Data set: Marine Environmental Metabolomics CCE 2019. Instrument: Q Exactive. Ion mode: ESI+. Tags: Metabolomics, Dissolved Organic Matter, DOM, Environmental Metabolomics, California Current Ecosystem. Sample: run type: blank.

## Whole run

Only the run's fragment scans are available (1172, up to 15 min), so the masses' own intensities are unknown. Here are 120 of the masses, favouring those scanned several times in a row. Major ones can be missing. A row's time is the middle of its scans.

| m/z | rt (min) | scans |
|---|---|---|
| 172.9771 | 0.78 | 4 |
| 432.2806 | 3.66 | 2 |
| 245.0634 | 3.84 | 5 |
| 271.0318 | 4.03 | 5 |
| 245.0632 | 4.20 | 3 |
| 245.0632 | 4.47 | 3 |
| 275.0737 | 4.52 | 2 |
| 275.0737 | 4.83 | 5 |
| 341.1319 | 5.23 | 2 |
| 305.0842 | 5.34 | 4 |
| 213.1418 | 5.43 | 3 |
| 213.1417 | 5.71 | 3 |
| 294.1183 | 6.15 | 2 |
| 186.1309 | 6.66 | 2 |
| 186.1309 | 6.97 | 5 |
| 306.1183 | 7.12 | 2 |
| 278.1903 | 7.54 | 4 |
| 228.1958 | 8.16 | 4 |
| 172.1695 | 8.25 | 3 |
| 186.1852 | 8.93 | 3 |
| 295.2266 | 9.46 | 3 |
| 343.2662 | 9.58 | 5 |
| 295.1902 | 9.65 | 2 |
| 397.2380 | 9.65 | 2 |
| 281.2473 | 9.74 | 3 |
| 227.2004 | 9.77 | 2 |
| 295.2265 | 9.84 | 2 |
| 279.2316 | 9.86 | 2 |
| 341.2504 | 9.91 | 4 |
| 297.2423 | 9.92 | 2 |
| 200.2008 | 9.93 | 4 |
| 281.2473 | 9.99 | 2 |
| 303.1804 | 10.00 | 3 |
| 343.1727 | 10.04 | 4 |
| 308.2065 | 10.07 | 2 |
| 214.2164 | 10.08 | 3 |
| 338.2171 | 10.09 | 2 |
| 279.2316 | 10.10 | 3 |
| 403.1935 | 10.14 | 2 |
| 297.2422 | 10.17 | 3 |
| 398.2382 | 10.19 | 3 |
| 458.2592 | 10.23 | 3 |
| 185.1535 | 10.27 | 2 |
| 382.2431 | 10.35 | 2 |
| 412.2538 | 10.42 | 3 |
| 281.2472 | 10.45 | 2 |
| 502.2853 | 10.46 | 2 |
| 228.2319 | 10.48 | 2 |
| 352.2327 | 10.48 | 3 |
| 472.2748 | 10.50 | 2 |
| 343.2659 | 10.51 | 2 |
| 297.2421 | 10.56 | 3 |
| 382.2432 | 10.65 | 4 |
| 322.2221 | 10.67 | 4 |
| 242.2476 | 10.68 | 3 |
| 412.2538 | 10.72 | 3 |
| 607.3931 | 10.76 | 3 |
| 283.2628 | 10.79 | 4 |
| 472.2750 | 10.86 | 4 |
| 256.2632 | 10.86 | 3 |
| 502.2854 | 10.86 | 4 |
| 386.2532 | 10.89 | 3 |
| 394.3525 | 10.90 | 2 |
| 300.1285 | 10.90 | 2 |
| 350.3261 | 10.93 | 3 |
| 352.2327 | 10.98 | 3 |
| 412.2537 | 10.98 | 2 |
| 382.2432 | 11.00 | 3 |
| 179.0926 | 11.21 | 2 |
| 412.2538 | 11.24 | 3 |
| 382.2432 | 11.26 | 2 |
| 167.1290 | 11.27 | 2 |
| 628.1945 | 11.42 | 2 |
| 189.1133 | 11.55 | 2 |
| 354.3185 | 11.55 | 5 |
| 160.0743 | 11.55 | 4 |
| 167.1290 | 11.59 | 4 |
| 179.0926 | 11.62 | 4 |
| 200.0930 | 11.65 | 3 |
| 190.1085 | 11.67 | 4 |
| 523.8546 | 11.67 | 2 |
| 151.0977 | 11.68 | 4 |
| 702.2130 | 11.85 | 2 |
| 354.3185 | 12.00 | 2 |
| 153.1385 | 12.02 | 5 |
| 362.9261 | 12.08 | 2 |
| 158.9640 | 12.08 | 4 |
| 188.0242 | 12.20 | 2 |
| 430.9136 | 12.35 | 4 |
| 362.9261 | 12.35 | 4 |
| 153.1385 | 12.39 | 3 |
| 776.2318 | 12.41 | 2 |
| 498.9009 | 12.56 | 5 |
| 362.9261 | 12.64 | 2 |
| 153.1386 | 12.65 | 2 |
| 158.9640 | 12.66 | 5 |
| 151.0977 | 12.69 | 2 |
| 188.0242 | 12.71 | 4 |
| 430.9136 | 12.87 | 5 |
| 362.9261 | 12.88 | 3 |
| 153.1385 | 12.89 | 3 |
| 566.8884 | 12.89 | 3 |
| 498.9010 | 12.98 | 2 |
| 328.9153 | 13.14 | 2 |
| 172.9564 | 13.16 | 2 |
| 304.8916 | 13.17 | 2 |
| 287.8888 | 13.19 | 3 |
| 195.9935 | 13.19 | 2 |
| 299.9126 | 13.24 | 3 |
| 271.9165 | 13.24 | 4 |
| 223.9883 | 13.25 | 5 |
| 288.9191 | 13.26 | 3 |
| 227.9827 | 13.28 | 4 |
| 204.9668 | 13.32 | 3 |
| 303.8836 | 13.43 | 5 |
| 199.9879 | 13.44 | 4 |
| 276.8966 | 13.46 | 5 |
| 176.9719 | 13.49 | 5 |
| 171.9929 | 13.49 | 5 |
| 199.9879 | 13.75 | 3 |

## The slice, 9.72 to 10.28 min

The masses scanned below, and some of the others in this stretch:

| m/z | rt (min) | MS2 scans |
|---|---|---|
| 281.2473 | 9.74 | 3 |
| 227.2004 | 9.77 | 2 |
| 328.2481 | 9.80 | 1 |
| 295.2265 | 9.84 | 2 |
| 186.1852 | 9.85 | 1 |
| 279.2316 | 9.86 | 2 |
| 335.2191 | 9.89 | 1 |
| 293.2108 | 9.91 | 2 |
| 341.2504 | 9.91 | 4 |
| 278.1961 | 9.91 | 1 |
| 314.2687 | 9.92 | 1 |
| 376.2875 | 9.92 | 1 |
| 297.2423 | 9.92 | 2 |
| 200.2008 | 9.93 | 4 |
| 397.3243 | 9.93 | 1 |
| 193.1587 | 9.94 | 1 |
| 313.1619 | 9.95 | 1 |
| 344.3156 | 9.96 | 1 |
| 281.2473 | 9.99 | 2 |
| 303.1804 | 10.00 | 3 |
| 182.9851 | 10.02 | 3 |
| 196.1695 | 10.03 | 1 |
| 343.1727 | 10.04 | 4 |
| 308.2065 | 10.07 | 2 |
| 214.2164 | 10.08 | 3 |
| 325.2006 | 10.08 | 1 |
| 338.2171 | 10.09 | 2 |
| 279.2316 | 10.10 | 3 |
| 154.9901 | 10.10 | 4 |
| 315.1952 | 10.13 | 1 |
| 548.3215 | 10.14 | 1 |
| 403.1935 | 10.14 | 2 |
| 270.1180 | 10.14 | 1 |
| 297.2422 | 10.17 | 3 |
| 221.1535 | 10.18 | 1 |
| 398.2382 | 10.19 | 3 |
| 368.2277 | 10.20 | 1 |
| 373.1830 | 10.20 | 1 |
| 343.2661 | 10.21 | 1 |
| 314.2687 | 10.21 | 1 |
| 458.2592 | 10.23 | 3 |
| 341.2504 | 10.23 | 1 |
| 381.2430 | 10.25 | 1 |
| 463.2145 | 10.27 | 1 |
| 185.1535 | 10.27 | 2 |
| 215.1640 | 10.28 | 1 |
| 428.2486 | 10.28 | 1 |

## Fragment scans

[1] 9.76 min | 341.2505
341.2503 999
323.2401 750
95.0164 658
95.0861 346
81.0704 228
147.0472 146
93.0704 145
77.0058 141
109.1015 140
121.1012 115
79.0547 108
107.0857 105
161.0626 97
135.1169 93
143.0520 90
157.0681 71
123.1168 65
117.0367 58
Losses from the precursor: H2O to 323.2401. Small ions: 135.1169 C10H15+, 123.1168 C9H15+, 121.1012 C9H13+, 109.1015 C8H13+, 107.0857 C8H11+, 95.0861 C7H11+, 93.0704 C7H9+, 81.0704 C6H9+, 79.0547 C6H7+. Candidate ion formulas, none certain: C20H37O2S+ 0.49.

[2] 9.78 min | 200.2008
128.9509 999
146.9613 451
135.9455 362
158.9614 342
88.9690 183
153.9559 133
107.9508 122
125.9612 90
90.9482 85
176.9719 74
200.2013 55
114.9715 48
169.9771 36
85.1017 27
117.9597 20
Best ion formula, uncertain: C12H26NO+. Some main peaks are unassigned, so the spectrum may be mixed.

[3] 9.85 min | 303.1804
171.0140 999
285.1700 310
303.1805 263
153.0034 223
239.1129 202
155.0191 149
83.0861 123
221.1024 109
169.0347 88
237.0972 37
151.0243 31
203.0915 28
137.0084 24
Losses from the precursor: H2O to 285.1700. Small ions: 83.0861 C6H11+.

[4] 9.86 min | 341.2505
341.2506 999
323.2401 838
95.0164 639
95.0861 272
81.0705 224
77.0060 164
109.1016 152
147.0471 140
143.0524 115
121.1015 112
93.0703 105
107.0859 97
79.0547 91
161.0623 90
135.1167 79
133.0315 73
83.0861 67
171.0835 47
Losses from the precursor: H2O to 323.2401. Candidate ion formulas, none certain: C20H37O2S+ 0.55. Assuming C20H37O2S+: peaks explained: 323.2401 C20H35OS+, 171.0835 C9H15OS+, 147.0471 C6H11O2S+, 143.0524 C7H11OS+, 135.1167 C10H15+, 133.0315 C5H9O2S+, 121.1015 C9H13+, 109.1016 C8H13+, 107.0859 C8H11+, 95.0861 C7H11+, 95.0164 C2H7O2S+, 93.0703 C7H9+, 83.0861 C6H11+, 81.0705 C6H9+, 79.0547 C6H7+, 77.0060 C2H5OS+.

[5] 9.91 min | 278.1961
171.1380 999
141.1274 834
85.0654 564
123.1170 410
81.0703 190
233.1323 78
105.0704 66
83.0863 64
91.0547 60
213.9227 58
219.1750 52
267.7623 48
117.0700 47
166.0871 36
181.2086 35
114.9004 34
Best ion formula, uncertain: C13H28NO5+.
Annotated peaks:
81.0703 C6H9+
83.0863 C6H11+
85.0654 C5H9O+
91.0547 C7H7+
105.0704 C8H9+
117.0700 C9H9+
123.1170 C9H15+
141.1274 C9H17O+
171.1380 C10H19O2+

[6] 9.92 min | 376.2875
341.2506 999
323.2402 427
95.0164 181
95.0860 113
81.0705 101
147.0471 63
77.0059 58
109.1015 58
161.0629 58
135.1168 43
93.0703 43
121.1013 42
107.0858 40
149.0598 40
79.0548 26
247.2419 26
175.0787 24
Losses from the precursor: H2O + NH3 to 341.2506. Candidate ion formulas, none certain: C20H42NO3S+ 0.59. If right, neutral C20H41NO3S, [M+H]+. Assuming C20H42NO3S+: fragment formulas: 341.2506 C20H37O2S+, 323.2402 C20H35OS+, 161.0629 C7H13O2S+, 147.0471 C6H11O2S+, 135.1168 C10H15+, 121.1013 C9H13+, 109.1015 C8H13+, 107.0858 C8H11+, 95.0860 C7H11+, 95.0164 C2H7O2S+, 93.0703 C7H9+, 81.0705 C6H9+, 77.0059 C2H5OS+.

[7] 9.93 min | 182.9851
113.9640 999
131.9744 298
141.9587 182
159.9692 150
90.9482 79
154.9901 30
Reads as inorganic or metal-containing ion.

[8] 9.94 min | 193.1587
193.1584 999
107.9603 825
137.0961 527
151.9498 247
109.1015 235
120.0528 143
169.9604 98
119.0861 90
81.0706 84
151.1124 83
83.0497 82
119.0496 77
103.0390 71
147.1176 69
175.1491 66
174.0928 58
Composition C13H21O+; not identified further.

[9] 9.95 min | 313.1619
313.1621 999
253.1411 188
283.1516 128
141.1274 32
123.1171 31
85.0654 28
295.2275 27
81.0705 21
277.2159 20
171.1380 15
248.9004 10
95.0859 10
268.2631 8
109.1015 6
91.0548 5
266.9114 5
Likely formula C14H26O6 ([M+Na]+, ion C14H26NaO6+). Another ion of the same compound would help confirm this.
Annotated peaks:
81.0705 C6H9+
85.0654 C5H9O+
95.0859 C7H11+
123.1171 C9H15+
141.1274 C9H17O+
171.1380 C10H19O2+
253.1411 C12H22NaO4+ (loss of C2H4O2)
283.1516 C13H24NaO5+ (loss of CH2O)
313.1621 C14H26NaO6+ (precursor)

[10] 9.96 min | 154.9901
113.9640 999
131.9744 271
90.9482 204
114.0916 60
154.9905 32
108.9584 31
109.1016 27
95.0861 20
Probably not a sample metabolite as such: iron adduct ion, FeC4H7N2O+.

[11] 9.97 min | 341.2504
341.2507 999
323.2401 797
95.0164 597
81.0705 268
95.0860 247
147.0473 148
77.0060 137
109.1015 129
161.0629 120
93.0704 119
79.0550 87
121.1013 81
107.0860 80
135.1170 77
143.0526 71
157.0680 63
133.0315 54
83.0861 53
Losses from the precursor: H2O to 323.2401. Candidate ion formulas, none certain: C20H37O2S+ 0.59. Assuming C20H37O2S+: peaks explained: 323.2401 C20H35OS+, 161.0629 C7H13O2S+, 157.0680 C8H13OS+, 147.0473 C6H11O2S+, 143.0526 C7H11OS+, 135.1170 C10H15+, 133.0315 C5H9O2S+, 121.1013 C9H13+, 109.1015 C8H13+, 107.0860 C8H11+, 95.0860 C7H11+, 95.0164 C2H7O2S+, 93.0704 C7H9+, 83.0861 C6H11+, 81.0705 C6H9+, 79.0550 C6H7+, 77.0060 C2H5OS+.

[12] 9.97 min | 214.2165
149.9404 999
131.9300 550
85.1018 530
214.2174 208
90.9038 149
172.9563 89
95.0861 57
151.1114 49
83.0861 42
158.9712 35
Best ion formula, uncertain: C13H28NO+. Some main peaks are unassigned, so the spectrum may be mixed.

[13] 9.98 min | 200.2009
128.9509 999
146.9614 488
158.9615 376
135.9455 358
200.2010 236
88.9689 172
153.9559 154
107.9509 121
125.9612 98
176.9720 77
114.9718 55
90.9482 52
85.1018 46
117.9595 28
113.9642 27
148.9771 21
Best ion formula, uncertain: C12H26NO+. Some main peaks are unassigned, so the spectrum may be mixed.

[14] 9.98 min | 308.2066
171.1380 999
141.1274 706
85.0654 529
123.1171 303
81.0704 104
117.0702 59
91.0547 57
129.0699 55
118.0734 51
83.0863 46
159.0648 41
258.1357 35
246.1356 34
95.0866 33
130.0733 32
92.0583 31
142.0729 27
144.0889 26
Likely formula C14H26O6 ([M+NH4]+, ion C14H30NO6+).
Annotated peaks:
81.0704 C6H9+
83.0863 C6H11+
85.0654 C5H9O+
91.0547 C7H7+
117.0702 C9H9+
123.1171 C9H15+
129.0699 C10H9+
141.1274 C9H17O+
159.0648 C7H11O4+
171.1380 C10H19O2+

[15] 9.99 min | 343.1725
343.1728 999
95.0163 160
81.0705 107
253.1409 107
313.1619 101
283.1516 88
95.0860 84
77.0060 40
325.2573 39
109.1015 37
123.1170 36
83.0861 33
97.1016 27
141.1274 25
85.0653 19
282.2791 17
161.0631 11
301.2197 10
Best ion formula, uncertain: C15H28NaO7+.
Annotated peaks:
81.0705 C6H9+
83.0861 C6H11+
85.0653 C5H9O+
95.0860 C7H11+
97.1016 C7H13+
109.1015 C8H13+
123.1170 C9H15+
141.1274 C9H17O+
253.1409 C12H22NaO4+ (loss of C3H6O3)
283.1516 C13H24NaO5+ (loss of C2H4O2)
313.1619 C14H26NaO6+ (loss of CH2O)
343.1728 C15H28NaO7+ (precursor)

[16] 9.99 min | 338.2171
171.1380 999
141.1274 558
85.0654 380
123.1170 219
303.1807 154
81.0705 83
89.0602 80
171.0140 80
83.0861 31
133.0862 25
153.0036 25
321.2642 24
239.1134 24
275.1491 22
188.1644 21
Likely formula C15H28O7 ([M+NH4]+, ion C15H32NO7+).
Annotated peaks:
81.0705 C6H9+
85.0654 C5H9O+
89.0602 C4H9O2+
123.1170 C9H15+
141.1274 C9H17O+
171.1380 C10H19O2+
303.1807 C15H27O6+ (loss of H2O + NH3)

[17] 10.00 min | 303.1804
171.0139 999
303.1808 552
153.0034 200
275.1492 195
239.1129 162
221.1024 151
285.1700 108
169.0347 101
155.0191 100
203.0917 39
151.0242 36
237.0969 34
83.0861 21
Losses from the precursor: H2O to 285.1700, C2H4 to 275.1492.

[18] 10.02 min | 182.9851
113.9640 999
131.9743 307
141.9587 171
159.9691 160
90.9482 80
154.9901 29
Reads as inorganic or metal-containing ion.

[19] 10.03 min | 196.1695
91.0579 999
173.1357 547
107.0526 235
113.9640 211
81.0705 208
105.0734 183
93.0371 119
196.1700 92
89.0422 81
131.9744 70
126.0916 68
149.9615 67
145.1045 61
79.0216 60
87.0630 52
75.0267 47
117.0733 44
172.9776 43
Best ion formula, uncertain: C12H22NO+. Some main peaks are unassigned, so the spectrum may be mixed.

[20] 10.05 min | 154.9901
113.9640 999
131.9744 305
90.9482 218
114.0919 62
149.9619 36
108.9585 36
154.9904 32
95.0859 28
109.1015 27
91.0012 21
Probably not a sample metabolite as such: iron adduct ion, FeC4H7N2O+.

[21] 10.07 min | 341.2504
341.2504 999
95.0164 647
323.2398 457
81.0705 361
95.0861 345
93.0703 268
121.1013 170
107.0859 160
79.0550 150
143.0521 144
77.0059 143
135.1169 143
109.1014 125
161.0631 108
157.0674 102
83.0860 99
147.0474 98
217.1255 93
Losses from the precursor: H2O to 323.2398. Small ions: 135.1169 C10H15+, 121.1013 C9H13+, 109.1014 C8H13+, 107.0859 C8H11+, 95.0861 C7H11+, 93.0703 C7H9+, 83.0860 C6H11+, 81.0705 C6H9+, 79.0550 C6H7+.

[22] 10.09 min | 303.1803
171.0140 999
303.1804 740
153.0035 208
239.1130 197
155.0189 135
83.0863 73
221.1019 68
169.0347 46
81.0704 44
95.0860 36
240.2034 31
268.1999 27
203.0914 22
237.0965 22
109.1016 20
Best ion formula, uncertain: C15H27O6+. Another ion of the same compound would help confirm this. Some main peaks are unassigned, so the spectrum may be mixed.

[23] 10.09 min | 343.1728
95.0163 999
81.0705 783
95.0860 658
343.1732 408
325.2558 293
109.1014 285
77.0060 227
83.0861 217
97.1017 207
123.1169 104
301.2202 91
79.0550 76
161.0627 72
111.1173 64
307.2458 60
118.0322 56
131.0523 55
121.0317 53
Appears at about the same time as scan 16, and together they fit one molecule, C15H28O7, as [M+NH4]+ there and [M+Na]+ here. Without that clue: Small ions: 123.1169 C9H15+, 111.1173 C8H15+, 109.1014 C8H13+, 97.1017 C7H13+, 95.0860 C7H11+, 83.0861 C6H11+, 81.0705 C6H9+. Candidate ion formulas, none certain: C21H27O2S+ 0.42.

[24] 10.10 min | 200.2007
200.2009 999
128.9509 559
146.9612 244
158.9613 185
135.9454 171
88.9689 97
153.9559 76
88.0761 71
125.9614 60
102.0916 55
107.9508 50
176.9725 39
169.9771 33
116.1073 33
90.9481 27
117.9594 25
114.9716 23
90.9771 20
Best ion formula, uncertain: C12H26NO+. Some main peaks are unassigned, so the spectrum may be mixed.

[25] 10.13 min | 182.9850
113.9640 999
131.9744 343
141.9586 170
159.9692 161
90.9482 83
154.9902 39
Reads as inorganic or metal-containing ion.

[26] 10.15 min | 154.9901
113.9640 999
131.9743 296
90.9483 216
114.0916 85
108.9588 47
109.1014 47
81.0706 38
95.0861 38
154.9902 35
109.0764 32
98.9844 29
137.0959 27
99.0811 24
Probably not a sample metabolite as such: iron adduct ion, FeC4H7N2O+.

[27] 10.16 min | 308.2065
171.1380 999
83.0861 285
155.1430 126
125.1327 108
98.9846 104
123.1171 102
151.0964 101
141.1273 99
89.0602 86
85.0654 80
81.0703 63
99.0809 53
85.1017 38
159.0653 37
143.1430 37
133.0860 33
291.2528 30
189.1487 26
Likely formula C14H26O6 ([M+NH4]+, ion C14H30NO6+).
Annotated peaks:
81.0703 C6H9+
83.0861 C6H11+
85.0654 C5H9O+
89.0602 C4H9O2+
99.0809 C6H11O+
123.1171 C9H15+
125.1327 C9H17+
141.1273 C9H17O+
151.0964 C6H15O4+
155.1430 C10H19O+
171.1380 C10H19O2+

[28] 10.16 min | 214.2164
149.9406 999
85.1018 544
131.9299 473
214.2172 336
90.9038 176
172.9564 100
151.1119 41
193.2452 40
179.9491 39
Best ion formula, uncertain: C13H28NO+. Some main peaks are unassigned, so the spectrum may be mixed.

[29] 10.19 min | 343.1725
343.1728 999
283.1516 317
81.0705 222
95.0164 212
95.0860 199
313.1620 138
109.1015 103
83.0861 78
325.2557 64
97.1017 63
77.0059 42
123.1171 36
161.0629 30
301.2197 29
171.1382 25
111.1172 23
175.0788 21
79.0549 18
Appears at about the same time as scan 16, and together they fit one molecule, C15H28O7, as [M+NH4]+ there and [M+Na]+ here. So this ion is probably C15H28NaO7+.
Annotated peaks:
79.0549 C6H7+
81.0705 C6H9+
83.0861 C6H11+
95.0860 C7H11+
97.1017 C7H13+
109.1015 C8H13+
111.1172 C8H15+
123.1171 C9H15+
171.1382 C10H19O2+
283.1516 C13H24NaO5+ (loss of C2H4O2)
313.1620 C14H26NaO6+ (loss of CH2O)
343.1728 C15H28NaO7+ (precursor)

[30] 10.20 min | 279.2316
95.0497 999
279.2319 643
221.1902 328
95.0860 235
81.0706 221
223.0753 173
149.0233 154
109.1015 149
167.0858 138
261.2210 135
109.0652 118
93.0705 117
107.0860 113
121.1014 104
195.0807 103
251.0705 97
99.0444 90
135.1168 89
Composition C18H31O2+; not identified further.
Annotated peaks:
81.0706 C6H9+
93.0705 C7H9+
95.0497 C6H7O+
95.0860 C7H11+
99.0444 C5H7O2+
107.0860 C8H11+
109.0652 C7H9O+
109.1015 C8H13+
121.1014 C9H13+
135.1168 C10H15+
221.1902 C15H25O+ (loss of C3H6O)
261.2210 C18H29O+ (loss of H2O)
279.2319 C18H31O2+ (precursor)

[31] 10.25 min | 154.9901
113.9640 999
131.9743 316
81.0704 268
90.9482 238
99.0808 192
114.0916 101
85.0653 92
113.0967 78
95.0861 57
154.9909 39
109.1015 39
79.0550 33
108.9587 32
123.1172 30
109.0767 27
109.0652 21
Probably not a sample metabolite as such: iron adduct ion, FeC4H7N2O+.

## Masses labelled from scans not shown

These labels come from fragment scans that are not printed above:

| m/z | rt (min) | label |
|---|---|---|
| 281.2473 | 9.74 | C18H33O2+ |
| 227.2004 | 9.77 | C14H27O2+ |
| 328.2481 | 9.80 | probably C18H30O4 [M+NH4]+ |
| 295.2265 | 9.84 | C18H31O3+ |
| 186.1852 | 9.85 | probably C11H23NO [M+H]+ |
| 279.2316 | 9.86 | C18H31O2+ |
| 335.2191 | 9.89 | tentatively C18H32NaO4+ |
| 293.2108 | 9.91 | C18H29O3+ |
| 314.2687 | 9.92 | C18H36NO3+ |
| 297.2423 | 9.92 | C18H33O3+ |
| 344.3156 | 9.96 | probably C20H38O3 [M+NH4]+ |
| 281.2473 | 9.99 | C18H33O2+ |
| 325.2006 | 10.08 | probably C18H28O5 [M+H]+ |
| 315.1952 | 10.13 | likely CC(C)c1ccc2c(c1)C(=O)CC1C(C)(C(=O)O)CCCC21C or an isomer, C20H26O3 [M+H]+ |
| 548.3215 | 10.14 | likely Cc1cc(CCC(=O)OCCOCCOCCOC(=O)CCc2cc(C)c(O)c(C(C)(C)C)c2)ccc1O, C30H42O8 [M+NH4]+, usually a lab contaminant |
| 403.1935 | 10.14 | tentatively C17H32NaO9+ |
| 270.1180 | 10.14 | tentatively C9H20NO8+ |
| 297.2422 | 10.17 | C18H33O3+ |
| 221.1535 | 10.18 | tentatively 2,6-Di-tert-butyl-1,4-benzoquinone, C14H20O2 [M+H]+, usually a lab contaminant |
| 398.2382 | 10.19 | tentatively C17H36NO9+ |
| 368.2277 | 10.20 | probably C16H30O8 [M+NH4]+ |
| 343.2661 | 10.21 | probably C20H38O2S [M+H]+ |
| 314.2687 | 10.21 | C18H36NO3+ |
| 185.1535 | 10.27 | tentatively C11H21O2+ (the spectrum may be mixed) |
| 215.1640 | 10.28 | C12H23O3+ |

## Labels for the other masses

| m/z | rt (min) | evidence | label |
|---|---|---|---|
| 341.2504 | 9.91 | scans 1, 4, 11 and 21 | unknown |
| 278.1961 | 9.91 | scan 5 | tentatively C13H28NO5+ |
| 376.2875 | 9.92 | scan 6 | unknown |
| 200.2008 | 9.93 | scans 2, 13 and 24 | tentatively C12H26NO+ (the spectrum may be mixed) |
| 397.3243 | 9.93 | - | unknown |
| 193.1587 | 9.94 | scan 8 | probably C13H21O+ |
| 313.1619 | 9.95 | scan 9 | probably C14H26O6 [M+Na]+ |
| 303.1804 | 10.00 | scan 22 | tentatively C15H27O6+ (the spectrum may be mixed) |
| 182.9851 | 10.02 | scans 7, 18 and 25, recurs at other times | probably an inorganic or metal-containing ion (perhaps background, or a peak's tail) |
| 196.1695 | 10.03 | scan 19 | tentatively C12H22NO+ (the spectrum may be mixed) |
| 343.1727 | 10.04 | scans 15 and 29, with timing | probably [M+Na]+ of the molecule that gives 338.2171 (C15H28O7) |
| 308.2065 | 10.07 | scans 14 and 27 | probably C14H26O6 [M+NH4]+ |
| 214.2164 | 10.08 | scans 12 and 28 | tentatively C13H28NO+ (the spectrum may be mixed) |
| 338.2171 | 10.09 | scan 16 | probably C15H28O7 [M+NH4]+ |
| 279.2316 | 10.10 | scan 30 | C18H31O2+ |
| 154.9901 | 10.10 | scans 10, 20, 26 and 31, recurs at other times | probably an iron adduct ion (perhaps background, or a peak's tail) |
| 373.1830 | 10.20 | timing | probably [M+Na]+ of the molecule that gives 368.2277 (C16H30O8) |
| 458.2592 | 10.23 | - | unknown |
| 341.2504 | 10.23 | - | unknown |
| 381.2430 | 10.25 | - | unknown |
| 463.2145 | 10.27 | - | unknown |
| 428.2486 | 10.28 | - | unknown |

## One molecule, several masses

- At 10.09 min, 2 masses probably come from one molecule, C15H28O7: 338.2171 [M+NH4]+ and 343.1727 [M+Na]+.
- At 10.20 min, 2 masses probably come from one molecule, C16H30O8: 368.2277 [M+NH4]+ and 373.1830 [M+Na]+.